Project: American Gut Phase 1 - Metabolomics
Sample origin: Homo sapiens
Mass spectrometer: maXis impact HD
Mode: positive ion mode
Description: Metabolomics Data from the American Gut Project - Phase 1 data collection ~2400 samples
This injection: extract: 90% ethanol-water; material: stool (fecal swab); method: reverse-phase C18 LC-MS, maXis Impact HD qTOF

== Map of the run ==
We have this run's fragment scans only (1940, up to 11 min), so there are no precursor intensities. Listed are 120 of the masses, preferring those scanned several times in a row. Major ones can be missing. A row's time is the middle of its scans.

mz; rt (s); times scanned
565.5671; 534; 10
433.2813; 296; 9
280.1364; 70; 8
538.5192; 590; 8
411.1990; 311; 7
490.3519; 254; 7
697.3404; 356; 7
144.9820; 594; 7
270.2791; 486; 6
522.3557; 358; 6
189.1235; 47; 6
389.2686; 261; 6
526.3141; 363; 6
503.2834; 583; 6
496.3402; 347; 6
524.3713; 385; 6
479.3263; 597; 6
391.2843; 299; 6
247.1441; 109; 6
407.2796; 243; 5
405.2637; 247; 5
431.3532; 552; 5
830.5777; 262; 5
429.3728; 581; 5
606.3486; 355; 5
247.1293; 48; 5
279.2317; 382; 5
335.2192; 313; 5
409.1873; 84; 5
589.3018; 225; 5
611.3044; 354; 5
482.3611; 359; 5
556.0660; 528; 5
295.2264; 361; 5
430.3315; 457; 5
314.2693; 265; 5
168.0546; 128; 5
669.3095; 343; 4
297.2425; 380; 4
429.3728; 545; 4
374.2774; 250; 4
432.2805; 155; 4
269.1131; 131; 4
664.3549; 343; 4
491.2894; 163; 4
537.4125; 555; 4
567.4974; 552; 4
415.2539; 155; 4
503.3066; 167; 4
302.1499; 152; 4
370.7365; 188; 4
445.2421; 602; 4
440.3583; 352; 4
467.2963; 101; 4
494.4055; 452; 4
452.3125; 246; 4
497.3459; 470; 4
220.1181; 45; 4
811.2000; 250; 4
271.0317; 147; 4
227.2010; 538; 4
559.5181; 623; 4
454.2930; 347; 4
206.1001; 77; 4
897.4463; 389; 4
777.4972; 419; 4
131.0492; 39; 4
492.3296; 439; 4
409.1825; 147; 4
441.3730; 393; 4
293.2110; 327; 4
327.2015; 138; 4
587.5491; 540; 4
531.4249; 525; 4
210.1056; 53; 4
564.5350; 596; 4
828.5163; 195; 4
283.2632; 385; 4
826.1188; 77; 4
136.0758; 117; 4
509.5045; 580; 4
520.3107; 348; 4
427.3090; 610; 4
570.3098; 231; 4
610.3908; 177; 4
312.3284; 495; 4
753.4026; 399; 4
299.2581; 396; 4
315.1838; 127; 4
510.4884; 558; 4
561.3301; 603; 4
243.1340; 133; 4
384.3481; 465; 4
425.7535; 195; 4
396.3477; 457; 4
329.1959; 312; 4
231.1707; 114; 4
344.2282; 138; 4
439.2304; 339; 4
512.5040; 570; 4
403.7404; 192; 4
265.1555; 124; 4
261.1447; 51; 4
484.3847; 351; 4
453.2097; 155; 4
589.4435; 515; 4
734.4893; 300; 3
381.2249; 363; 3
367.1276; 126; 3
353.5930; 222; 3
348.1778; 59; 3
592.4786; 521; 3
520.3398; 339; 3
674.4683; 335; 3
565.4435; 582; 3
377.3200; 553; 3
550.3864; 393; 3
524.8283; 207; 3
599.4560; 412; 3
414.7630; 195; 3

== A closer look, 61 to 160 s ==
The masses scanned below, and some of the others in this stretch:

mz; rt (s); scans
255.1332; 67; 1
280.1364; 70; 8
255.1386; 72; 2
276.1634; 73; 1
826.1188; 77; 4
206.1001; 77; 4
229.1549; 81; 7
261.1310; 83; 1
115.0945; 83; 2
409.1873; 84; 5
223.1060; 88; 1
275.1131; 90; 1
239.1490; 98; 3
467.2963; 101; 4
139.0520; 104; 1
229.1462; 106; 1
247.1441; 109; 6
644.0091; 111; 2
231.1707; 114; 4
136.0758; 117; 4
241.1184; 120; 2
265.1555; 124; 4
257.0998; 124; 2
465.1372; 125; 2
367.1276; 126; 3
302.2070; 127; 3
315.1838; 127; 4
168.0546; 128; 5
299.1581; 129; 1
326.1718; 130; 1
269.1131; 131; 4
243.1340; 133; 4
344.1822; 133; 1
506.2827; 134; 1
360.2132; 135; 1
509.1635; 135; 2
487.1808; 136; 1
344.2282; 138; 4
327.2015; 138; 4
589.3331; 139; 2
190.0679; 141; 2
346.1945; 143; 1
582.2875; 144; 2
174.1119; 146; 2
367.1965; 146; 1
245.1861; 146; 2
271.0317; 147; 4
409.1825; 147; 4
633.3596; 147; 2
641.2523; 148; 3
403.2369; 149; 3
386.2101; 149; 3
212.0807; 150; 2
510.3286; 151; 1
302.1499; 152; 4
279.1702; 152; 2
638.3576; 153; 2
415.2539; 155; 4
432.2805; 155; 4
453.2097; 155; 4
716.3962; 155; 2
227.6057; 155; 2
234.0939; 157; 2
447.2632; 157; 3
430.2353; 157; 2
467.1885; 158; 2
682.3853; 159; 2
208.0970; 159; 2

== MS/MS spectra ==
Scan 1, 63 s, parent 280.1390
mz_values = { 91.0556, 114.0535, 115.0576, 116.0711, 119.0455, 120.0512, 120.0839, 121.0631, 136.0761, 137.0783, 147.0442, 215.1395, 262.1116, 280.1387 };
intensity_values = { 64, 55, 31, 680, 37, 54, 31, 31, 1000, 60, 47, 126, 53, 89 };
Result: Best ion formula, uncertain: C11H22NO7+. The call may need more than this one scan.
Annotated peaks:
- m/z 116.0711 C5H10NO2+ loss of C6H12O5
- m/z 136.0761 C8H10NO+
- m/z 147.0442 C9H7O2+
- m/z 280.1387 C11H22NO7+ (precursor)
Possible structures for C11H21NO7 [M+H]+ (probability):
- 0.08 CC(C)C(NC(C=O)C(O)C(O)C(O)CO)C(=O)O
- 0.06 N-(1-deoxy-fructopyranos-1-yl)-valine betaine, CC(C)C(NCC1(O)OCC(O)C(O)C1O)C(=O)O
- 0.04 CC(C)C(NCC(=O)C(O)C(O)C(O)CO)C(=O)O
- 0.82 other

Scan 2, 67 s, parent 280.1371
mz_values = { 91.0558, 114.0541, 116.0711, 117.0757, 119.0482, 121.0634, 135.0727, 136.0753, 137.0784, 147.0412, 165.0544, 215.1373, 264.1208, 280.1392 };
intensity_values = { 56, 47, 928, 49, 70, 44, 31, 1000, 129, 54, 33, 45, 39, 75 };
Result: Low-mass fragments fit 116.0711 C5H10NO2+. Formula candidates: C15H22NO2S+ 0.11. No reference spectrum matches.

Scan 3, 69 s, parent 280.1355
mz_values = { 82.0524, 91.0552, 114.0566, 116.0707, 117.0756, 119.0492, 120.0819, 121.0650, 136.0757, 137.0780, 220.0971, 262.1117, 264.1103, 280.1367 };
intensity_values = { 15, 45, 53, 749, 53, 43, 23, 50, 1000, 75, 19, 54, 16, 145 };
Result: Low-mass fragments fit 136.0757 C8H10NO+, 121.0650 C8H9O+, 116.0707 C5H10NO2+. Often a marker: 136.0757 (tyrosine immonium); isomers are possible. Formula candidates: C15H22NO2S+ 0.09. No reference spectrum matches.

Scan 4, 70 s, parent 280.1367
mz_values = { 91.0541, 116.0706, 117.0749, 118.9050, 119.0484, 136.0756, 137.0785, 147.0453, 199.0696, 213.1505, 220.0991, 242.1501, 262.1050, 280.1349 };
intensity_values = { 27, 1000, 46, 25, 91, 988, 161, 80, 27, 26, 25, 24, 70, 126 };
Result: Best ion formula, uncertain: C15H22NO2S+. A better scan would help confirm this.
Annotated peaks:
- m/z 116.0706 C5H10NO2+ loss of C10H12S
- m/z 119.0484 C8H7O+ loss of C7H15NOS
- m/z 136.0756 C8H10NO+ loss of C7H12OS
- m/z 280.1349 C15H22NO2S+ (precursor)

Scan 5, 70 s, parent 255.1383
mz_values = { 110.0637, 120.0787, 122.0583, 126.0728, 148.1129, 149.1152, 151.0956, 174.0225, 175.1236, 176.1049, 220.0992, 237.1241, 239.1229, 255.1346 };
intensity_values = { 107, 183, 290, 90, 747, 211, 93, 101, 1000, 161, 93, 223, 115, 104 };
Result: Low-mass fragments fit 148.1129 C10H14N+. No formula scored well. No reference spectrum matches.

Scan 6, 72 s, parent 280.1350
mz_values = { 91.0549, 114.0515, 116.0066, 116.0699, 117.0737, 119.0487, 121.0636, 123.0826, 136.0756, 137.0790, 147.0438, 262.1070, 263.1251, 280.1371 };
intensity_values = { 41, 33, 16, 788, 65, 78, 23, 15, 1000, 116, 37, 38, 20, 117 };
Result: Best ion formula, uncertain: C15H22NO2S+. A better scan would help confirm this.
Annotated peaks:
- m/z 91.0549 C7H7+ loss of C8H15NO2S
- m/z 116.0699 C5H10NO2+ loss of C10H12S
- m/z 119.0487 C8H7O+ loss of C7H15NOS
- m/z 136.0756 C8H10NO+ loss of C7H12OS
- m/z 280.1371 C15H22NO2S+ (precursor)

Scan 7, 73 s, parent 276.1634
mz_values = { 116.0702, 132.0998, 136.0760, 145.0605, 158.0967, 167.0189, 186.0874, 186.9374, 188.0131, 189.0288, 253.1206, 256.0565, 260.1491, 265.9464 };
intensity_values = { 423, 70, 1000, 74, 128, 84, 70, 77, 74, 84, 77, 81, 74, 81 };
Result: Low-mass fragments fit 116.0702 C5H10NO2+. Formula candidates: C13H26NO3S+ 0.18. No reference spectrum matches.

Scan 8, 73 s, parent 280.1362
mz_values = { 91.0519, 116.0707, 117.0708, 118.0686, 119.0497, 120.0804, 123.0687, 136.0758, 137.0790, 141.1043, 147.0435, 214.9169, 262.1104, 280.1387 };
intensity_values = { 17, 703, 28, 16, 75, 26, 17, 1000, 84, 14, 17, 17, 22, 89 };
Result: Best ion formula, uncertain: C15H22NO2S+. A better scan would help confirm this.
Annotated peaks:
- m/z 116.0707 C5H10NO2+ loss of C10H12S
- m/z 119.0497 C8H7O+ loss of C7H15NOS
- m/z 136.0758 C8H10NO+ loss of C7H12OS
- m/z 280.1387 C15H22NO2S+ (precursor)

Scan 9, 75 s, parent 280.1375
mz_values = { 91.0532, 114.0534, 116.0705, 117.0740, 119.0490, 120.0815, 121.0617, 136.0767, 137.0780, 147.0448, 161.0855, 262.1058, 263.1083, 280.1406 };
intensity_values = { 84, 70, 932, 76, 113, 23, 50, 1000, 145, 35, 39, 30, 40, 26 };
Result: Best ion formula, uncertain: C15H22NO2S+. A better scan would help confirm this.
Annotated peaks:
- m/z 116.0705 C5H10NO2+ loss of C10H12S
- m/z 119.0490 C8H7O+ loss of C7H15NOS
- m/z 136.0767 C8H10NO+ loss of C7H12OS

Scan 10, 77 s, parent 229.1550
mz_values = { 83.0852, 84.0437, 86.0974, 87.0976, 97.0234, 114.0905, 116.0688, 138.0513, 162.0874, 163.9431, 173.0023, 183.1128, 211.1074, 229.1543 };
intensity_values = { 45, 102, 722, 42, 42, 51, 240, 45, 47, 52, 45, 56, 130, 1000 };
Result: Ion C11H21N2O3+, likely [M+H]+ of C11H20N2O3; structure open. Likely class: Carboxylic acids and derivatives. A better scan would help confirm this.
Annotated peaks:
- m/z 83.0852 C6H11+ loss of C5H10N2O3
- m/z 84.0437 C4H6NO+ loss of C7H15NO2
- m/z 86.0974 C5H12N+ loss of C6H9NO3
- m/z 114.0905 C6H12NO+ loss of C5H9NO2
- m/z 183.1128 C9H15N2O2+ loss of C2H6O
- m/z 229.1543 C11H21N2O3+ (precursor)
Possible structures for C11H20N2O3 [M+H]+ (probability):
- 0.17 H-Ile-Pro-OH, CCC(C)C(N)C(=O)N1CCCC1C(=O)O
- 0.13 Leucylproline, CC(C)CC(N)C(=O)N1CCCC1C(=O)O
- 0.70 other

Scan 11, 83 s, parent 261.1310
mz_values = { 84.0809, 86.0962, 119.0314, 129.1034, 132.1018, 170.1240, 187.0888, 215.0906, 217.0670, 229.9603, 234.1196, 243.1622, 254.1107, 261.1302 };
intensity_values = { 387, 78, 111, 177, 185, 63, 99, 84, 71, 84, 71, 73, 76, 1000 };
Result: Losses from the precursor: HCN to 234.1196. Low-mass fragments fit 86.0962 C5H12N+, 84.0809 C5H10N+. Often a marker: 86.0962 (leucine or isoleucine immonium), 84.0809 (lysine or pipecolate immonium); isomers are possible. No formula scored well. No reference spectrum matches.

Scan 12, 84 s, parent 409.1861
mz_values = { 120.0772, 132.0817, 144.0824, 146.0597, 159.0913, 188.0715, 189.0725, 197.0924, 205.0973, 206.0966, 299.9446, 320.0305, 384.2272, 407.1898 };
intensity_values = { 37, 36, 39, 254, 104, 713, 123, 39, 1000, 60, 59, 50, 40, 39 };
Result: The ion is C22H25N4O4+.
Annotated peaks:
- m/z 146.0597 C9H8NO+
- m/z 159.0913 C10H11N2+
- m/z 188.0715 C11H10NO2+
- m/z 205.0973 C11H13N2O2+
- m/z 206.0966 C15H12N+

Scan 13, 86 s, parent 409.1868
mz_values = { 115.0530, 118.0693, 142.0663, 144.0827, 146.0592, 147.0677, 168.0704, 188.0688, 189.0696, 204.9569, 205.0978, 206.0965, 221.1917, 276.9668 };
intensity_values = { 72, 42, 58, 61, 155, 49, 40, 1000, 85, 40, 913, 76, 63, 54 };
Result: The ion is C22H25N4O4+. Likely class: Indoles and derivatives.
Annotated peaks:
- m/z 146.0592 C9H8NO+
- m/z 188.0688 C9H8N4O+•
- m/z 205.0978 C11H13N2O2+
- m/z 206.0965 C15H12N+

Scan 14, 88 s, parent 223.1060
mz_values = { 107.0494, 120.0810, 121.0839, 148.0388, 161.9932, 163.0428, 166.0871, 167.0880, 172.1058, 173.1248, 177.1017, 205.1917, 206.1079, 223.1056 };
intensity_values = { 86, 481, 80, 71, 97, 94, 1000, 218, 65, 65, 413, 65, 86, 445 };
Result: Losses from the precursor: CH2O2 to 177.1017. Low-mass fragments fit 120.0810 C8H10N+, 107.0494 C7H7O+. Often a marker: 120.0810 (phenylalanine immonium); isomers are possible. No formula scored well. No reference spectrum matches.

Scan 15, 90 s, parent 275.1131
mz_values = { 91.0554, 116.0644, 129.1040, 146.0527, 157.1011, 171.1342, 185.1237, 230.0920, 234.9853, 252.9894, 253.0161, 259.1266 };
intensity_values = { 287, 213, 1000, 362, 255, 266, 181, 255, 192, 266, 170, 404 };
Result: Losses from the precursor: CH3NO to 230.0920. No formula scored well. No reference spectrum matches.

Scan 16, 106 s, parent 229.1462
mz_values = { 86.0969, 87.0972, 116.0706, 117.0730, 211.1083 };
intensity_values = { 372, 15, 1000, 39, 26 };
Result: Low-mass fragments fit 86.0969 C5H12N+. Often a marker: 86.0969 (leucine or isoleucine immonium); isomers are possible. No formula scored well. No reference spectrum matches.

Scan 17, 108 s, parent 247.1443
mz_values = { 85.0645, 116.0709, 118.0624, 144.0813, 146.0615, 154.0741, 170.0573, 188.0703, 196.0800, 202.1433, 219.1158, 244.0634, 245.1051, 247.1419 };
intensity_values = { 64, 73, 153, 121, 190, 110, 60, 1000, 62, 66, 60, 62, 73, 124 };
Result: The ion is C14H19N2O2+.
Annotated peaks:
- m/z 85.0645 C5H9O+ loss of C9H10N2O
- m/z 116.0709 C5H10NO2+ loss of C9H9N
- m/z 144.0813 C10H10N+ loss of C4H9NO2
- m/z 154.0741 C7H10N2O2+•
- m/z 188.0703 C11H10NO2+ loss of C3H9N
- m/z 247.1419 C14H19N2O2+ (precursor)

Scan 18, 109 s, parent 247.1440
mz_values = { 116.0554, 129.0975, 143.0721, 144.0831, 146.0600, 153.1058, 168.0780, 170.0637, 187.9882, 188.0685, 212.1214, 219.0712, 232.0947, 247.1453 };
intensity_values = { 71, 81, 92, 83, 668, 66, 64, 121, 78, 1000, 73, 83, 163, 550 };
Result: The ion is C14H19N2O2+. Much of the strong signal is not assigned to this ion.

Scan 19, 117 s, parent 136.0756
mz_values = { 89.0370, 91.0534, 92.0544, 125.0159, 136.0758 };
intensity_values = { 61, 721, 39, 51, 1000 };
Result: The ion is C8H10NO+.
Annotated peaks:
- m/z 91.0534 C7H7+ loss of CH3NO
- m/z 136.0758 C8H10NO+ (precursor)

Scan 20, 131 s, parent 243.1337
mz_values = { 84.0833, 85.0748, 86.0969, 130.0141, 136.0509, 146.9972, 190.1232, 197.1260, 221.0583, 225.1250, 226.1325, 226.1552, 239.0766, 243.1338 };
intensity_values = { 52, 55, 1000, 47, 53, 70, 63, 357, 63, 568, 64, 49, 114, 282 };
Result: Ion C11H19N2O4+, likely [M+H]+ of C11H18N2O4; structure open.

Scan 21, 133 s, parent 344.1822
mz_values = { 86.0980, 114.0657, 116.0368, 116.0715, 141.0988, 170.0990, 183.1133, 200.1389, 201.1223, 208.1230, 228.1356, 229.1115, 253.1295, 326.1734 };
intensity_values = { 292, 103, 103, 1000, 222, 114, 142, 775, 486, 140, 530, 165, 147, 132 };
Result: Ion C15H26N3O6+, likely [M+H]+ of C15H25N3O6; structure open. A better scan would help confirm this.
Annotated peaks:
- m/z 114.0657 C4H8N3O+
- m/z 116.0368 C7H4N2+•
- m/z 116.0715 C5H10NO2+
- m/z 183.1133 C9H15N2O2+ loss of C6H11NO4
- m/z 200.1389 C9H18N3O2+ loss of C6H8O4
Possible structures for C15H25N3O6 [M+H]+ (probability):
- 0.11 Leu-Asp-Pro, CC(C)CC(N)C(=O)NC(CC(=O)O)C(=O)N1CCCC1C(=O)O
- 0.10 Ile-Asp-Pro, CCC(C)C(N)C(=O)NC(CC(=O)O)C(=O)N1CCCC1C(=O)O
- 0.06 Asp-Ile-Pro, CCC(C)C(NC(=O)C(N)CC(=O)O)C(=O)N1CCCC1C(=O)O
- 0.03 Asp-Leu-Pro, CC(C)CC(NC(=O)C(N)CC(=O)O)C(=O)N1CCCC1C(=O)O
- 0.70 other

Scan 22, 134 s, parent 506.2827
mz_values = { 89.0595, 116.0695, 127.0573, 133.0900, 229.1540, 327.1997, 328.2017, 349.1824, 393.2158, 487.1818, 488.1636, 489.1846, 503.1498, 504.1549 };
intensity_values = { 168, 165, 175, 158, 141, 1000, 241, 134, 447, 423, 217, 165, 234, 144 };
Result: Best ion formula, uncertain: C20H44NO13+. A better scan would help confirm this.

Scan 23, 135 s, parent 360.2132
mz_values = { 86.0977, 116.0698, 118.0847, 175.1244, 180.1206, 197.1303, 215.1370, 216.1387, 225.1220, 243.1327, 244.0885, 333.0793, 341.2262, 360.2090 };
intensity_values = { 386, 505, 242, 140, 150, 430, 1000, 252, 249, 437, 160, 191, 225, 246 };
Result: The ion is C16H30N3O6+. A better scan would help confirm this.

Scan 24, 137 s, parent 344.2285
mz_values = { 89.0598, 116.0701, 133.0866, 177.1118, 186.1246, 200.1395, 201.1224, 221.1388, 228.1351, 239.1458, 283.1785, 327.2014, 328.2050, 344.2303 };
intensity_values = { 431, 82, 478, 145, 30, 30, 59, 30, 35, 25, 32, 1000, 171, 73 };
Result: heptaethylene glycol, OCCOCCOCCOCCOCCOCCOCCO; C14H30O8, [M+NH4]+. No standard was run. Likely class: Organooxygen compounds.
Annotated peaks:
- m/z 89.0598 C4H9O2+ (piece *CCOCCO)
- m/z 133.0866 C6H13O3+ (piece *CCOCCOCCO)
- m/z 177.1118 C8H17O4+ (piece *CCOCCOCCOCCO)
- m/z 327.2014 C14H31O8+ loss of NH3
- m/z 344.2303 C14H34NO8+ (precursor)
Possible structures for C14H30O8 [M+NH4]+ (probability):
- 0.97 heptaethylene glycol, OCCOCCOCCOCCOCCOCCOCCO
- 0.03 other

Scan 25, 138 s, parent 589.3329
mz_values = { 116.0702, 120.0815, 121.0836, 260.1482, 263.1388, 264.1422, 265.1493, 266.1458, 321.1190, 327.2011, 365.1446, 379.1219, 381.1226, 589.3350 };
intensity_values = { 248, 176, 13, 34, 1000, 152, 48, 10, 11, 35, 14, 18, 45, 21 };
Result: Low-mass fragments fit 120.0815 C8H10N+, 116.0702 C5H10NO2+. Often a marker: 120.0815 (phenylalanine immonium); isomers are possible. No formula scored well. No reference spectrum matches.

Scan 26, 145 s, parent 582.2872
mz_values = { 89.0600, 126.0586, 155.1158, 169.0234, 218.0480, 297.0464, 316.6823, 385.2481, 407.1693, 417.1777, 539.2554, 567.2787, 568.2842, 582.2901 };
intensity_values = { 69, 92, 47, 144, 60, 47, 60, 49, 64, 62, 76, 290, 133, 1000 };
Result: Low-mass fragments fit 89.0600 C4H9O2+. Often a marker: 89.0600 (polyethylene glycol unit); isomers are possible. No formula scored well. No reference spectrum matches.

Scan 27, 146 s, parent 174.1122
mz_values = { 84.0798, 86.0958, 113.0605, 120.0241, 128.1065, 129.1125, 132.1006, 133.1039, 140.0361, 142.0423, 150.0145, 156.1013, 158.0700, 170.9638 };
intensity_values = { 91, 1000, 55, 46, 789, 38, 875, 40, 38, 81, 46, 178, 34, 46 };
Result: N-acetyl-l-leucine, C8H15NO3, [M+H]+, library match (level 2). SMILES CC(=O)NC(CC(C)C)C(=O)O Isomers are not excluded.
Annotated peaks:
- m/z 86.0958 C5H12N+ loss of C3H4O3
- m/z 128.1065 C7H14NO+ loss of CH2O2
- m/z 156.1013 C8H14NO2+ loss of H2O

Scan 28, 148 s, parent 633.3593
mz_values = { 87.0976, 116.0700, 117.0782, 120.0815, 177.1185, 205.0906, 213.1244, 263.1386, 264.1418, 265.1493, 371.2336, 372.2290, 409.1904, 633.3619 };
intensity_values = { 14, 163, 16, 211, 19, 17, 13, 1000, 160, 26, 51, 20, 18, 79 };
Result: Low-mass fragments fit 120.0815 C8H10N+, 116.0700 C5H10NO2+. Often a marker: 120.0815 (phenylalanine immonium); isomers are possible. No formula scored well. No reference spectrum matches.

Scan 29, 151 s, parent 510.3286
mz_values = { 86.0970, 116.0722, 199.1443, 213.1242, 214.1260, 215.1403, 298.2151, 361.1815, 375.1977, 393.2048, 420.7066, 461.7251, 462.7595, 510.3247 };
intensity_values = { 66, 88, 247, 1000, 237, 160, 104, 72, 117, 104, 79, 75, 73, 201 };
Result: Low-mass fragments fit 86.0970 C5H12N+. No formula scored well. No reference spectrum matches.

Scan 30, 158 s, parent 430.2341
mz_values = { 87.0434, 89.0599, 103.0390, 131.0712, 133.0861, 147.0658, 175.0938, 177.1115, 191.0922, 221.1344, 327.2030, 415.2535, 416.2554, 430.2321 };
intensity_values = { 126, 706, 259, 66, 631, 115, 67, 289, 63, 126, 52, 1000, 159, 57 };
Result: Low-mass fragments fit 133.0861 C6H13O3+, 103.0390 C4H7O3+, 89.0599 C4H9O2+, 87.0434 C4H7O2+. Often a marker: 133.0861 (polyethylene glycol unit), 89.0599 (polyethylene glycol unit); isomers are possible. No formula scored well. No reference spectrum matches.

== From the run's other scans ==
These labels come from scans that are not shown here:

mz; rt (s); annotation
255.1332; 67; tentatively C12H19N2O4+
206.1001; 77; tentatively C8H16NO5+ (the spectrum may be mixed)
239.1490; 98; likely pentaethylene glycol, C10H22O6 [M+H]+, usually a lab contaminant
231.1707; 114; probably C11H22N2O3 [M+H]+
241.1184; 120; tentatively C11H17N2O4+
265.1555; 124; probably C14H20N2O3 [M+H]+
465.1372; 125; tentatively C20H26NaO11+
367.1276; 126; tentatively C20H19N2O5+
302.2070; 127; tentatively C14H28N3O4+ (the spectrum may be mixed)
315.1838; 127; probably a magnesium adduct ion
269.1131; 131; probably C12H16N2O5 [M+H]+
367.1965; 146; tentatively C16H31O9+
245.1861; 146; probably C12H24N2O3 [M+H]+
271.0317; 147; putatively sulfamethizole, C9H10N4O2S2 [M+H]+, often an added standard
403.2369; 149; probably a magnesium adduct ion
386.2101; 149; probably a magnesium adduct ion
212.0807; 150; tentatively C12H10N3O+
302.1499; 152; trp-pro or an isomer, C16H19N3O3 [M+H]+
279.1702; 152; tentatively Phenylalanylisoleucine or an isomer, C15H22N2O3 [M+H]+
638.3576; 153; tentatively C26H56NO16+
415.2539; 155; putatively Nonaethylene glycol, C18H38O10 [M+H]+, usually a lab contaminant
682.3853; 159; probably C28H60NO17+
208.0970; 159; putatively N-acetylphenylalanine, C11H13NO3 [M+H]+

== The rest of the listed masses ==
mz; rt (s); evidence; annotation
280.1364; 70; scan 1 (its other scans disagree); tentatively C11H22NO7+
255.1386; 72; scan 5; unassigned
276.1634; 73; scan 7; unassigned
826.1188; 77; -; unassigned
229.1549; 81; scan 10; probably C11H20N2O3 [M+H]+
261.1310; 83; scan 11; unassigned
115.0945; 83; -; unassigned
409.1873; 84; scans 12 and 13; C22H25N4O4+
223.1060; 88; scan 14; unassigned
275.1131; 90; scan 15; unassigned
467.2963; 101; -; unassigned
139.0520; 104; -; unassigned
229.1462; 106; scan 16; unassigned
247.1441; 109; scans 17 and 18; C14H19N2O2+
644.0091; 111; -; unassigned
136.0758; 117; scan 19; C8H10NO+
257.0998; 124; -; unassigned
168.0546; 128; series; probably an ethoxylated polymer, one of a series with steps of C2H4O
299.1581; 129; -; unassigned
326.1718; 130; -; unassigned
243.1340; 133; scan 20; probably C11H18N2O4 [M+H]+
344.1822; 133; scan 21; probably C15H25N3O6 [M+H]+
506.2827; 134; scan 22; tentatively C20H44NO13+
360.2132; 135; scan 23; probably C16H30N3O6+
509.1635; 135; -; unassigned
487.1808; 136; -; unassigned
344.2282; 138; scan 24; heptaethylene glycol, C14H30O8 [M+NH4]+, usually a lab contaminant
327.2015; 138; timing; probably [M+H]+ of the molecule that gives 344.2282 (heptaethylene glycol), usually a lab contaminant
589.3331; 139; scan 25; unassigned
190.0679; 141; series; probably an ethoxylated polymer, one of a series with steps of C2H4O
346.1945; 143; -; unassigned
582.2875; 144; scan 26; unassigned
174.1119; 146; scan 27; putatively N-acetyl-l-leucine or an isomer, C8H15NO3 [M+H]+
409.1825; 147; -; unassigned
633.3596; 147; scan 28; unassigned
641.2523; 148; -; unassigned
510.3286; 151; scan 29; unassigned
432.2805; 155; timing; probably [M+NH4]+ of the molecule that gives 415.2539 (putatively Nonaethylene glycol), usually a lab contaminant
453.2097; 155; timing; probably [M+K]+ of the molecule that gives 415.2539 (putatively Nonaethylene glycol), usually a lab contaminant
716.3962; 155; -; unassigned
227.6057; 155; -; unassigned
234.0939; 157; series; probably an ethoxylated polymer, one of a series with steps of C2H4O
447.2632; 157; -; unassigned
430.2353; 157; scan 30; unassigned
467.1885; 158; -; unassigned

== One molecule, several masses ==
- At 138 s, 2 masses probably come from one molecule, heptaethylene glycol (C14H30O8), usually a lab contaminant: 344.2282 [M+NH4]+ and 327.2015 [M+H]+.
- At 155 s, 3 masses probably come from one molecule, putatively Nonaethylene glycol (C18H38O10), usually a lab contaminant: 415.2539 [M+H]+, 432.2805 [M+NH4]+ and 453.2097 [M+K]+.